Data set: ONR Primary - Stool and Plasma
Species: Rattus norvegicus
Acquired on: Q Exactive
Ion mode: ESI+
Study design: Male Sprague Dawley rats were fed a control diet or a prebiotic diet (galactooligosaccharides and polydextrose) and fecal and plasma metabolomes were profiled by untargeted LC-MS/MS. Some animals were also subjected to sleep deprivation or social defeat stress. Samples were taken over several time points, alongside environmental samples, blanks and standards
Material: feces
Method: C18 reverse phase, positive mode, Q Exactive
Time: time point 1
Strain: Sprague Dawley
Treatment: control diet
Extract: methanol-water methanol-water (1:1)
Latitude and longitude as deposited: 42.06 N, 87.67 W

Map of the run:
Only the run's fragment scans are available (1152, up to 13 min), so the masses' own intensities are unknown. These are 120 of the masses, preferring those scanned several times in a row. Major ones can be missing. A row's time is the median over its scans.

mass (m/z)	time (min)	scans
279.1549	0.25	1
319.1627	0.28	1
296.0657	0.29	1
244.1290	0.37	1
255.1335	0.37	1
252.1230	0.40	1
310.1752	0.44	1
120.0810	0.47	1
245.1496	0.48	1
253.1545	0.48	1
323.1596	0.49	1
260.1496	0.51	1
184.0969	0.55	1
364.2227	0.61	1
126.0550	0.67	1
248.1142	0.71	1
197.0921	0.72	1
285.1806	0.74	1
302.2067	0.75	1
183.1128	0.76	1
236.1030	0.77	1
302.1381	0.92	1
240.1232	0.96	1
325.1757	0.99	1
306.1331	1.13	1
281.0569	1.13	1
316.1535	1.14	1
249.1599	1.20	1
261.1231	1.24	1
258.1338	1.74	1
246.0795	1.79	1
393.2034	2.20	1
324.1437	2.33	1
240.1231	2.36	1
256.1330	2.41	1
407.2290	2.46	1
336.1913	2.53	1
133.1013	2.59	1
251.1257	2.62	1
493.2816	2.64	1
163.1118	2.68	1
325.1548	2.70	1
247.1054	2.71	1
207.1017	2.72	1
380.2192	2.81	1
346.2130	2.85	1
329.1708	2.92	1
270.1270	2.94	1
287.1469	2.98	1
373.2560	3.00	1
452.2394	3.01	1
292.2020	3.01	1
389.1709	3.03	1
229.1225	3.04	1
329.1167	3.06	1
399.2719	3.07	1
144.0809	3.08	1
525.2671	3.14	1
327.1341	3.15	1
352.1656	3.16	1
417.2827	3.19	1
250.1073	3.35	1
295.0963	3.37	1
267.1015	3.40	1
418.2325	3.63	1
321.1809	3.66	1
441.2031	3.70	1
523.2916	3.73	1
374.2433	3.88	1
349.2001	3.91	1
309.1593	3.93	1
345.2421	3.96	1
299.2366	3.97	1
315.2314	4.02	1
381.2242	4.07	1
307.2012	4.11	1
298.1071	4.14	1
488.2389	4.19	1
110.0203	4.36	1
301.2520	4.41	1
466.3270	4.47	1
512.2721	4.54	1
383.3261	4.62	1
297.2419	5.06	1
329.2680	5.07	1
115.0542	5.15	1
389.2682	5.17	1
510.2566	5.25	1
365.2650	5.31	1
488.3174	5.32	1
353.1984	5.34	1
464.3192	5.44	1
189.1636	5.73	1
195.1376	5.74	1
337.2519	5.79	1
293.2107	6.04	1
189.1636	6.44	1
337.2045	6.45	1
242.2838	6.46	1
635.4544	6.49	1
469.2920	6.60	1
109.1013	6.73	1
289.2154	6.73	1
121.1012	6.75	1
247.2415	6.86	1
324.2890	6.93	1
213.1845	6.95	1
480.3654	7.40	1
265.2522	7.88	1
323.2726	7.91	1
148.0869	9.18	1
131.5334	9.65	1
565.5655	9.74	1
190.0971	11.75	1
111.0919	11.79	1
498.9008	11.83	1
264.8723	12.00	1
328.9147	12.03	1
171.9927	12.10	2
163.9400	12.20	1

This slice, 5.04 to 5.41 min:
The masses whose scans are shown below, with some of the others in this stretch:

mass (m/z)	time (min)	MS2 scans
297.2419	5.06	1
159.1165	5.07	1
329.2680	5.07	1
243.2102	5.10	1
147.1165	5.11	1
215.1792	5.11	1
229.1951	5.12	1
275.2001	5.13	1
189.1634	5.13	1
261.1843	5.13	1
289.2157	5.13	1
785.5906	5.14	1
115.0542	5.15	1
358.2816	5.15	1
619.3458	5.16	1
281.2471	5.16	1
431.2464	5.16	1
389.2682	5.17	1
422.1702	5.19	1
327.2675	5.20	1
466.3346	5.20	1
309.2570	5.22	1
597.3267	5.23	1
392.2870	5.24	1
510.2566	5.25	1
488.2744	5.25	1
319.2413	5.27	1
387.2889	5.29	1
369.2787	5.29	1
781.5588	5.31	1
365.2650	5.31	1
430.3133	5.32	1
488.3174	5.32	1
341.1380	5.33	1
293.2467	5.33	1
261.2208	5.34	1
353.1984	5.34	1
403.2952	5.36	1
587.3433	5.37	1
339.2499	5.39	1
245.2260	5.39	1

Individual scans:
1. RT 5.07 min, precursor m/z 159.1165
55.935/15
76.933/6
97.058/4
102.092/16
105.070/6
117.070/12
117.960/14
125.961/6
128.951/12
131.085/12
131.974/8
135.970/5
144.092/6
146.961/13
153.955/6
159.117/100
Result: Tentative composition C12H15+.

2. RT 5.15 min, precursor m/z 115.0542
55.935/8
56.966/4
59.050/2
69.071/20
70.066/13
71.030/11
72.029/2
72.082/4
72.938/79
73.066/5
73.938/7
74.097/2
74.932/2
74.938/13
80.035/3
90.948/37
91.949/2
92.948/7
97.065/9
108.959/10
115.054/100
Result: Not annotated.

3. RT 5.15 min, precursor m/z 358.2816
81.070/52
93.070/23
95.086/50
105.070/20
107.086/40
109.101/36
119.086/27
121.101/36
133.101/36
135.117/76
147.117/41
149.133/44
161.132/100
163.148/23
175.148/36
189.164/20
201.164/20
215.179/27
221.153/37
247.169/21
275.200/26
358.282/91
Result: Fragments with one fitting formula: 163.148 C12H19+, 161.132 C12H17+, 149.133 C11H17+, 147.117 C11H15+, 135.117 C10H15+, 133.101 C10H13+, 121.101 C9H13+, 119.086 C9H11+, 109.101 C8H13+, 107.086 C8H11+, 105.070 C8H9+, 95.086 C7H11+, 93.070 C7H9+, 81.070 C6H9+.

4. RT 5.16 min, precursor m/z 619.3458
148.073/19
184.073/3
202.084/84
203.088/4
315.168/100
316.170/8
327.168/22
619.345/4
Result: [M+Na]+ of C33H48N4O6, probably Stercobilinogen, CCC1C(=O)NC(Cc2[nH]c(Cc3[nH]c(CC4NC(=O)C(C)C4CC)c(C)c3CCC(=O)O)c(CCC(=O)O)c2C)C1C. Confidence 0.77.
Possible structures for C33H48N4O6 [M+Na]+ (probability): Stercobilinogen, CCC1C(=O)NC(Cc2[nH]c(Cc3[nH]c(CC4NC(=O)C(C)C4CC)c(C)c3CCC(=O)O)c(CCC(=O)O)c2C)C1C: 77%; something else: 23%
Annotated peaks: 619.345: C33H48N4NaO6+ precursor; 202.084: C10H13NNaO2+; 148.073: C7H11NNaO+

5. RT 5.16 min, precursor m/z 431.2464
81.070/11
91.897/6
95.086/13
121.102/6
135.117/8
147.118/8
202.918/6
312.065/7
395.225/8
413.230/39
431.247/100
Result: Fragments with one fitting formula: 147.118 C11H15+, 135.117 C10H15+, 121.102 C9H13+, 95.086 C7H11+, 81.070 C6H9+.

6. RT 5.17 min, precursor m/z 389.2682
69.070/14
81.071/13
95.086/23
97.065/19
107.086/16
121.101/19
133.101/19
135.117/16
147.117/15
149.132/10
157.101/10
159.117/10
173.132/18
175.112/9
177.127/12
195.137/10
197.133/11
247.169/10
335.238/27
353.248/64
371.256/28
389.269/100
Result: Composition C24H37O4+; not identified further. Confidence 1.00. Likely class: Steroids and steroid derivatives.
Annotated peaks: 389.269: C24H37O4+ precursor; 353.248: C24H33O2+ (loss of 2 H2O); 335.238: C24H31O+ (loss of 3 H2O); 247.169: C16H23O2+; 197.133: C15H17+; 195.137: C12H19O2+; 177.127: C12H17O+; 175.112: C12H15O+; 173.132: C13H17+; 159.117: C12H15+; 157.101: C12H13+; 149.132: C11H17+; 147.117: C11H15+; 135.117: C10H15+; 133.101: C10H13+; 121.101: C9H13+; 107.086: C8H11+; 97.065: C6H9O+; 95.086: C7H11+; 81.071: C6H9+; 69.070: C5H9+

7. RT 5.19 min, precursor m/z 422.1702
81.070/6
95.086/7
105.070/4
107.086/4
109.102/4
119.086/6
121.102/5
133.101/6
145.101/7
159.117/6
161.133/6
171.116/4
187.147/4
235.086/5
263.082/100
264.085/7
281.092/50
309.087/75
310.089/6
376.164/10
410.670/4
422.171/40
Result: Ion C23H24N3O5+, likely [M+H]+ of C23H23N3O5; structure open. Confidence 0.78.
Annotated peaks: 422.171: C23H24N3O5+ precursor; 309.087: C17H13N2O4+; 281.092: C16H13N2O3+; 263.082: C16H11N2O2+; 235.086: C15H11N2O+; 161.133: C12H17+; 159.117: C12H15+; 145.101: C11H13+; 133.101: C10H13+; 121.102: C9H13+; 119.086: C9H11+; 109.102: C8H13+; 107.086: C8H11+; 105.070: C8H9+; 95.086: C7H11+; 81.070: C6H9+

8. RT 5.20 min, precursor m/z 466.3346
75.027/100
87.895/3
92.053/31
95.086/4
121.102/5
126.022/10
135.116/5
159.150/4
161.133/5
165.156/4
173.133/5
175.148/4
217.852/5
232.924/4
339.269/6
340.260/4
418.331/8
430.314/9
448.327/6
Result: [M+H]+ of C27H47NO3S; a weak lead is CSCCNC(=O)CCC(C)C1CCC2C3C(O)CC4CC(O)CCC4(C)C3CCC12C or something close to it. Confidence 0.51. Likely class: Steroids and steroid derivatives.
Possible structures for C27H47NO3S [M+H]+ (probability): CSCCNC(=O)CCC(C)C1CCC2C3C(O)CC4CC(O)CCC4(C)C3CCC12C: 20%; CSCCNC(=O)CCC(C)C1CCC2C3CCC4CC(O)CCC4(C)C3CC(O)C12C: 8%; CSCCNC(=O)CCC(C)C1CCC2C3CC(O)C4CC(O)CCC4(C)C3CCC12C (in silico): 5%; something else: 67%
Annotated peaks: 448.327: C27H46NO2S+ (loss of H2O); 430.314: C27H44NOS+ (loss of 2 H2O); 418.331: C26H44NO3+ (loss of CH4S); 339.269: C24H35O+; 175.148: C13H19+; 173.133: C13H17+; 161.133: C12H17+; 135.116: C10H15+; 126.022: C2H8NO3S+; 121.102: C9H13+; 95.086: C7H11+; 92.053: C3H10NS+; 75.027: C3H7S+

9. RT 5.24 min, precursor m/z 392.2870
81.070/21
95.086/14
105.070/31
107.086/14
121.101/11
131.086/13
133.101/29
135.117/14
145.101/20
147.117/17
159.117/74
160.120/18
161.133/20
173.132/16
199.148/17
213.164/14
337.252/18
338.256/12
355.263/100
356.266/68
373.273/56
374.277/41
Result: Ion C24H39O4+, likely [M+H]+ of C24H38O4; structure open. Confidence 0.76. Likely class: Steroids and steroid derivatives. The selected precursor is its M+1 isotope peak.

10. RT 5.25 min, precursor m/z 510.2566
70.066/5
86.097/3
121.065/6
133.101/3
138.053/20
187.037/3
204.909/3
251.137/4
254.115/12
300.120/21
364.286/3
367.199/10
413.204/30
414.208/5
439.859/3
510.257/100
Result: Ion C26H37N3NaO6+, likely [M+Na]+ of C26H37N3O6; structure open. Confidence 0.76.
Annotated peaks: 510.257: C26H37N3NaO6+ precursor; 413.204: C21H30N2NaO5+ (loss of C5H7NO); 367.199: C20H28N2NaO3+; 364.286: C23H37N2Na+•; 251.137: C11H20N2NaO3+; 187.037: C9H8NaO3+; 138.053: C5H9NNaO2+; 133.101: C10H13+; 121.065: C8H9O+; 86.097: C5H12N+; 70.066: C4H8N+

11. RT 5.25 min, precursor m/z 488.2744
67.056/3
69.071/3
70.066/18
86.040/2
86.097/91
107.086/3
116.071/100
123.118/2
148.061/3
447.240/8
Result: Elutes with scan 10, and the two masses fit one molecule, C26H37N3O6, as [M+Na]+ there and [M+H]+ here. The ion is then C26H38N3O6+.
Possible structures for C26H37N3O6 [M+H]+ (probability): CCC(C)C(NC(=O)C(=O)Cc1ccccc1)C(=O)NC(C(=O)N1CCCC1C(=O)O)C(C)CC (in silico): 9%; CCC(C)C(NC(=O)C(CC(C)C)NC(=O)C(=O)Cc1ccccc1)C(=O)N1CCCC1C(=O)O (in silico): 3%; something else: 88%
Annotated peaks: 116.071: C5H10NO2+; 86.097: C5H12N+; 70.066: C4H8N+

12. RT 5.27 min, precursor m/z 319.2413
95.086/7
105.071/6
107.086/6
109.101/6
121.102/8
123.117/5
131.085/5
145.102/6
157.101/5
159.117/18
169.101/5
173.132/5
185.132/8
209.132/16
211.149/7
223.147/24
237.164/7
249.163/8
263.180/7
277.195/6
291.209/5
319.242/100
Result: Tentative composition C24H31+. Confidence 0.77.
Annotated peaks: 319.242: C24H31+ precursor; 277.195: C21H25+ (loss of C3H6); 263.180: C20H23+ (loss of C4H8); 249.163: C19H21+ (loss of C5H10); 237.164: C18H21+ (loss of C6H10); 211.149: C16H19+; 209.132: C16H17+; 173.132: C13H17+; 169.101: C13H13+; 159.117: C12H15+; 157.101: C12H13+; 145.102: C11H13+; 131.085: C10H11+; 123.117: C9H15+; 121.102: C9H13+; 109.101: C8H13+; 107.086: C8H11+; 105.071: C8H9+; 95.086: C7H11+

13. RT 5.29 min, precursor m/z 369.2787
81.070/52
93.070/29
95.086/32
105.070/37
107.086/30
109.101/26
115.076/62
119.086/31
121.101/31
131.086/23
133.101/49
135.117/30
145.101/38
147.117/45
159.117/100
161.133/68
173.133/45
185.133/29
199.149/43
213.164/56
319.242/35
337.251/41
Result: Ranked ion formulas (unconfirmed): C25H37O2+ 0.89. Assuming C25H37O2+: assigned ions: 319.242 C24H31+, 213.164 C16H21+, 199.149 C15H19+, 185.133 C14H17+, 173.133 C13H17+, 161.133 C12H17+, 159.117 C12H15+, 147.117 C11H15+, 145.101 C11H13+, 135.117 C10H15+, 133.101 C10H13+, 131.086 C10H11+, 121.101 C9H13+, 119.086 C9H11+, 115.076 C6H11O2+, 109.101 C8H13+, 107.086 C8H11+, 105.070 C8H9+, 95.086 C7H11+, 93.070 C7H9+, 81.070 C6H9+.

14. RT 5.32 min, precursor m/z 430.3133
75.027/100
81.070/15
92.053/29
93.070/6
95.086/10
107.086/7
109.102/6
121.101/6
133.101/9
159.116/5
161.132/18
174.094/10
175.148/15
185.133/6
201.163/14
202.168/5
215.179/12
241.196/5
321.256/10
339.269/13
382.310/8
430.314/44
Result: Ion C27H44NOS+, likely [M+H-2H2O]+ of C27H47NO3S; structure open. Confidence 0.81.
Possible structures for C27H47NO3S [M+H-2H2O]+ (probability): CSCCNC(=O)CCC(C)C1CCC2C3C(O)CC4CC(O)CCC4(C)C3CCC12C: 24%; CSCCNC(=O)CCC(C)C1CCC2C3CC(O)C4CC(O)CCC4(C)C3CCC12C (in silico): 11%; CSCCNC(=O)CCC(C)C1CCC2C3CCC4CC(O)CCC4(C)C3CC(O)C12C: 4%; something else: 61%
Annotated peaks: 430.314: C27H44NOS+ precursor; 382.310: C26H40NO+ (loss of CH4S); 339.269: C24H35O+ (loss of C3H9NS); 241.196: C18H25+; 215.179: C16H23+; 185.133: C14H17+; 175.148: C13H19+; 174.094: C8H16NOS+; 161.132: C12H17+; 159.116: C12H15+; 133.101: C10H13+; 121.101: C9H13+; 109.102: C8H13+; 107.086: C8H11+; 95.086: C7H11+; 93.070: C7H9+; 92.053: C3H10NS+; 81.070: C6H9+; 75.027: C3H7S+

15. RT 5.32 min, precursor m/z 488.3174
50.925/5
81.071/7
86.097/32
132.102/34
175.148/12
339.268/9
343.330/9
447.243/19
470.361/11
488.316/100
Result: Ion C27H47NNaO3S+, likely [M+Na]+ of C27H47NO3S; structure open. Confidence 0.75. Likely class: Steroids and steroid derivatives. This ion alone may not settle the call.
Annotated peaks: 488.316: C27H47NNaO3S+ precursor; 175.148: C13H19+; 132.102: C6H14NO2+; 86.097: C5H12N+; 81.071: C6H9+

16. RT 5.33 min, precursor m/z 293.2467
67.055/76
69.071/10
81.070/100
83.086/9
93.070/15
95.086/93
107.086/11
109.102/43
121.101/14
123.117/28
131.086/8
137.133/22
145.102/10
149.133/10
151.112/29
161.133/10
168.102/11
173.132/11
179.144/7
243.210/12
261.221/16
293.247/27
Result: Likely the lipid FA 18:3 methyl ester (C19H32O2, [M+H]+). Confidence 0.71.
Annotated peaks: 293.247: C19H33O2+ precursor; 261.221: C18H29O+ (loss of CH4O); 161.133: C12H17+; 151.112: C10H15O+; 149.133: C11H17+; 145.102: C11H13+; 137.133: C10H17+; 131.086: C10H11+; 123.117: C9H15+; 121.101: C9H13+; 109.102: C8H13+; 107.086: C8H11+; 95.086: C7H11+; 93.070: C7H9+; 83.086: C6H11+; 81.070: C6H9+; 69.071: C5H9+; 67.055: C5H7+

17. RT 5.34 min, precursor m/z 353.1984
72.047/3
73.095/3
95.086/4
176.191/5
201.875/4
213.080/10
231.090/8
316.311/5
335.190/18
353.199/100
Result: Reads as metal adduct ion. Confidence 0.64.

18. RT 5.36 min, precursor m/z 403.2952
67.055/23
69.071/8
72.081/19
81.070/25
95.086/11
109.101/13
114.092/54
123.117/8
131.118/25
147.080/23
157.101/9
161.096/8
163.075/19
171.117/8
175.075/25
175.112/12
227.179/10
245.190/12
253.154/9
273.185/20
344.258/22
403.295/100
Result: Tentative composition C24H39N2O3+. Confidence 0.52.
Annotated peaks: 403.295: C24H39N2O3+ precursor; 344.258: C22H34NO2+ (loss of C2H5NO); 273.185: C18H25O2+; 245.190: C17H25O+; 227.179: C17H23+; 175.112: C12H15O+; 175.075: C11H11O2+; 171.117: C13H15+; 163.075: C10H11O2+; 161.096: C11H13O+; 157.101: C12H13+; 147.080: C10H11O+; 131.118: C6H15N2O+; 123.117: C9H15+; 114.092: C6H12NO+; 109.101: C8H13+; 95.086: C7H11+; 81.070: C6H9+; 72.081: C4H10N+; 69.071: C5H9+; 67.055: C5H7+

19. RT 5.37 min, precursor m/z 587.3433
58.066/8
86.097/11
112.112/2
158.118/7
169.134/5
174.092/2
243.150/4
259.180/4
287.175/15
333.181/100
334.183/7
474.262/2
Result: Fragments with one fitting formula: 158.118 C8H16NO2+, 86.097 C5H12N+. Ranked ion formulas (unconfirmed): C31H47N4O7+ 0.10.

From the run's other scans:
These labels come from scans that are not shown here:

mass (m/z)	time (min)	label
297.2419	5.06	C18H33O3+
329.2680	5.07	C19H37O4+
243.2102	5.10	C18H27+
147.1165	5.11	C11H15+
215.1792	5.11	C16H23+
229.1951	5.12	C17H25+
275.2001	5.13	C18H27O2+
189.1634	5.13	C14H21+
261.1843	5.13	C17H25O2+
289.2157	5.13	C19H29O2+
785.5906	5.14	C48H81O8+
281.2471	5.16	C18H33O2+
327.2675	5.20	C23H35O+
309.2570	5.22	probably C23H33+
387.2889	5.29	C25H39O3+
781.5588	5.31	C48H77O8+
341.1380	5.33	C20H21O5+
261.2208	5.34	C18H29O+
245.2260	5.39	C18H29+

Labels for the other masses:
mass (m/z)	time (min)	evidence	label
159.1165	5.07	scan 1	tentatively C12H15+
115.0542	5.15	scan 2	unknown
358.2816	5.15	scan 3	unknown
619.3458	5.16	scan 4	likely Stercobilinogen, C33H48N4O6 [M+Na]+
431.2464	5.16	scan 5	unknown
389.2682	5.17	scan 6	C24H37O4+
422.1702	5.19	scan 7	probably C23H23N3O5 [M+H]+
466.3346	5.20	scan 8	tentatively CSCCNC(=O)CCC(C)C1CCC2C3C(O)CC4CC(O)CCC4(C)C3CCC12C or an isomer, C27H47NO3S [M+H]+
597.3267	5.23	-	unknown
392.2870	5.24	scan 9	perhaps an isotope peak of C24H39O4+
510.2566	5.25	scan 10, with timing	probably [M+Na]+ of the molecule that gives 488.2744 (C26H37N3O6)
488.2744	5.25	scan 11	probably C26H37N3O6 [M+H]+
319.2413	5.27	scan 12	tentatively C24H31+
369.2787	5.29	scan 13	unknown
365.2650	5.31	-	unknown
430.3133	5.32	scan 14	probably C27H47NO3S [M+H-2H2O]+
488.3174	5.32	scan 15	probably C27H47NO3S [M+Na]+
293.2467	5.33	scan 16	likely FA 18:3 methyl ester, C19H32O2 [M+H]+
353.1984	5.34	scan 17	probably a metal adduct ion
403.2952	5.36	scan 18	tentatively C24H39N2O3+
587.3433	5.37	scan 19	unknown
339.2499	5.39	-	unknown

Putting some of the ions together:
- At 5.25 min, 2 masses probably come from one molecule, C26H37N3O6: 488.2744 [M+H]+ and 510.2566 [M+Na]+.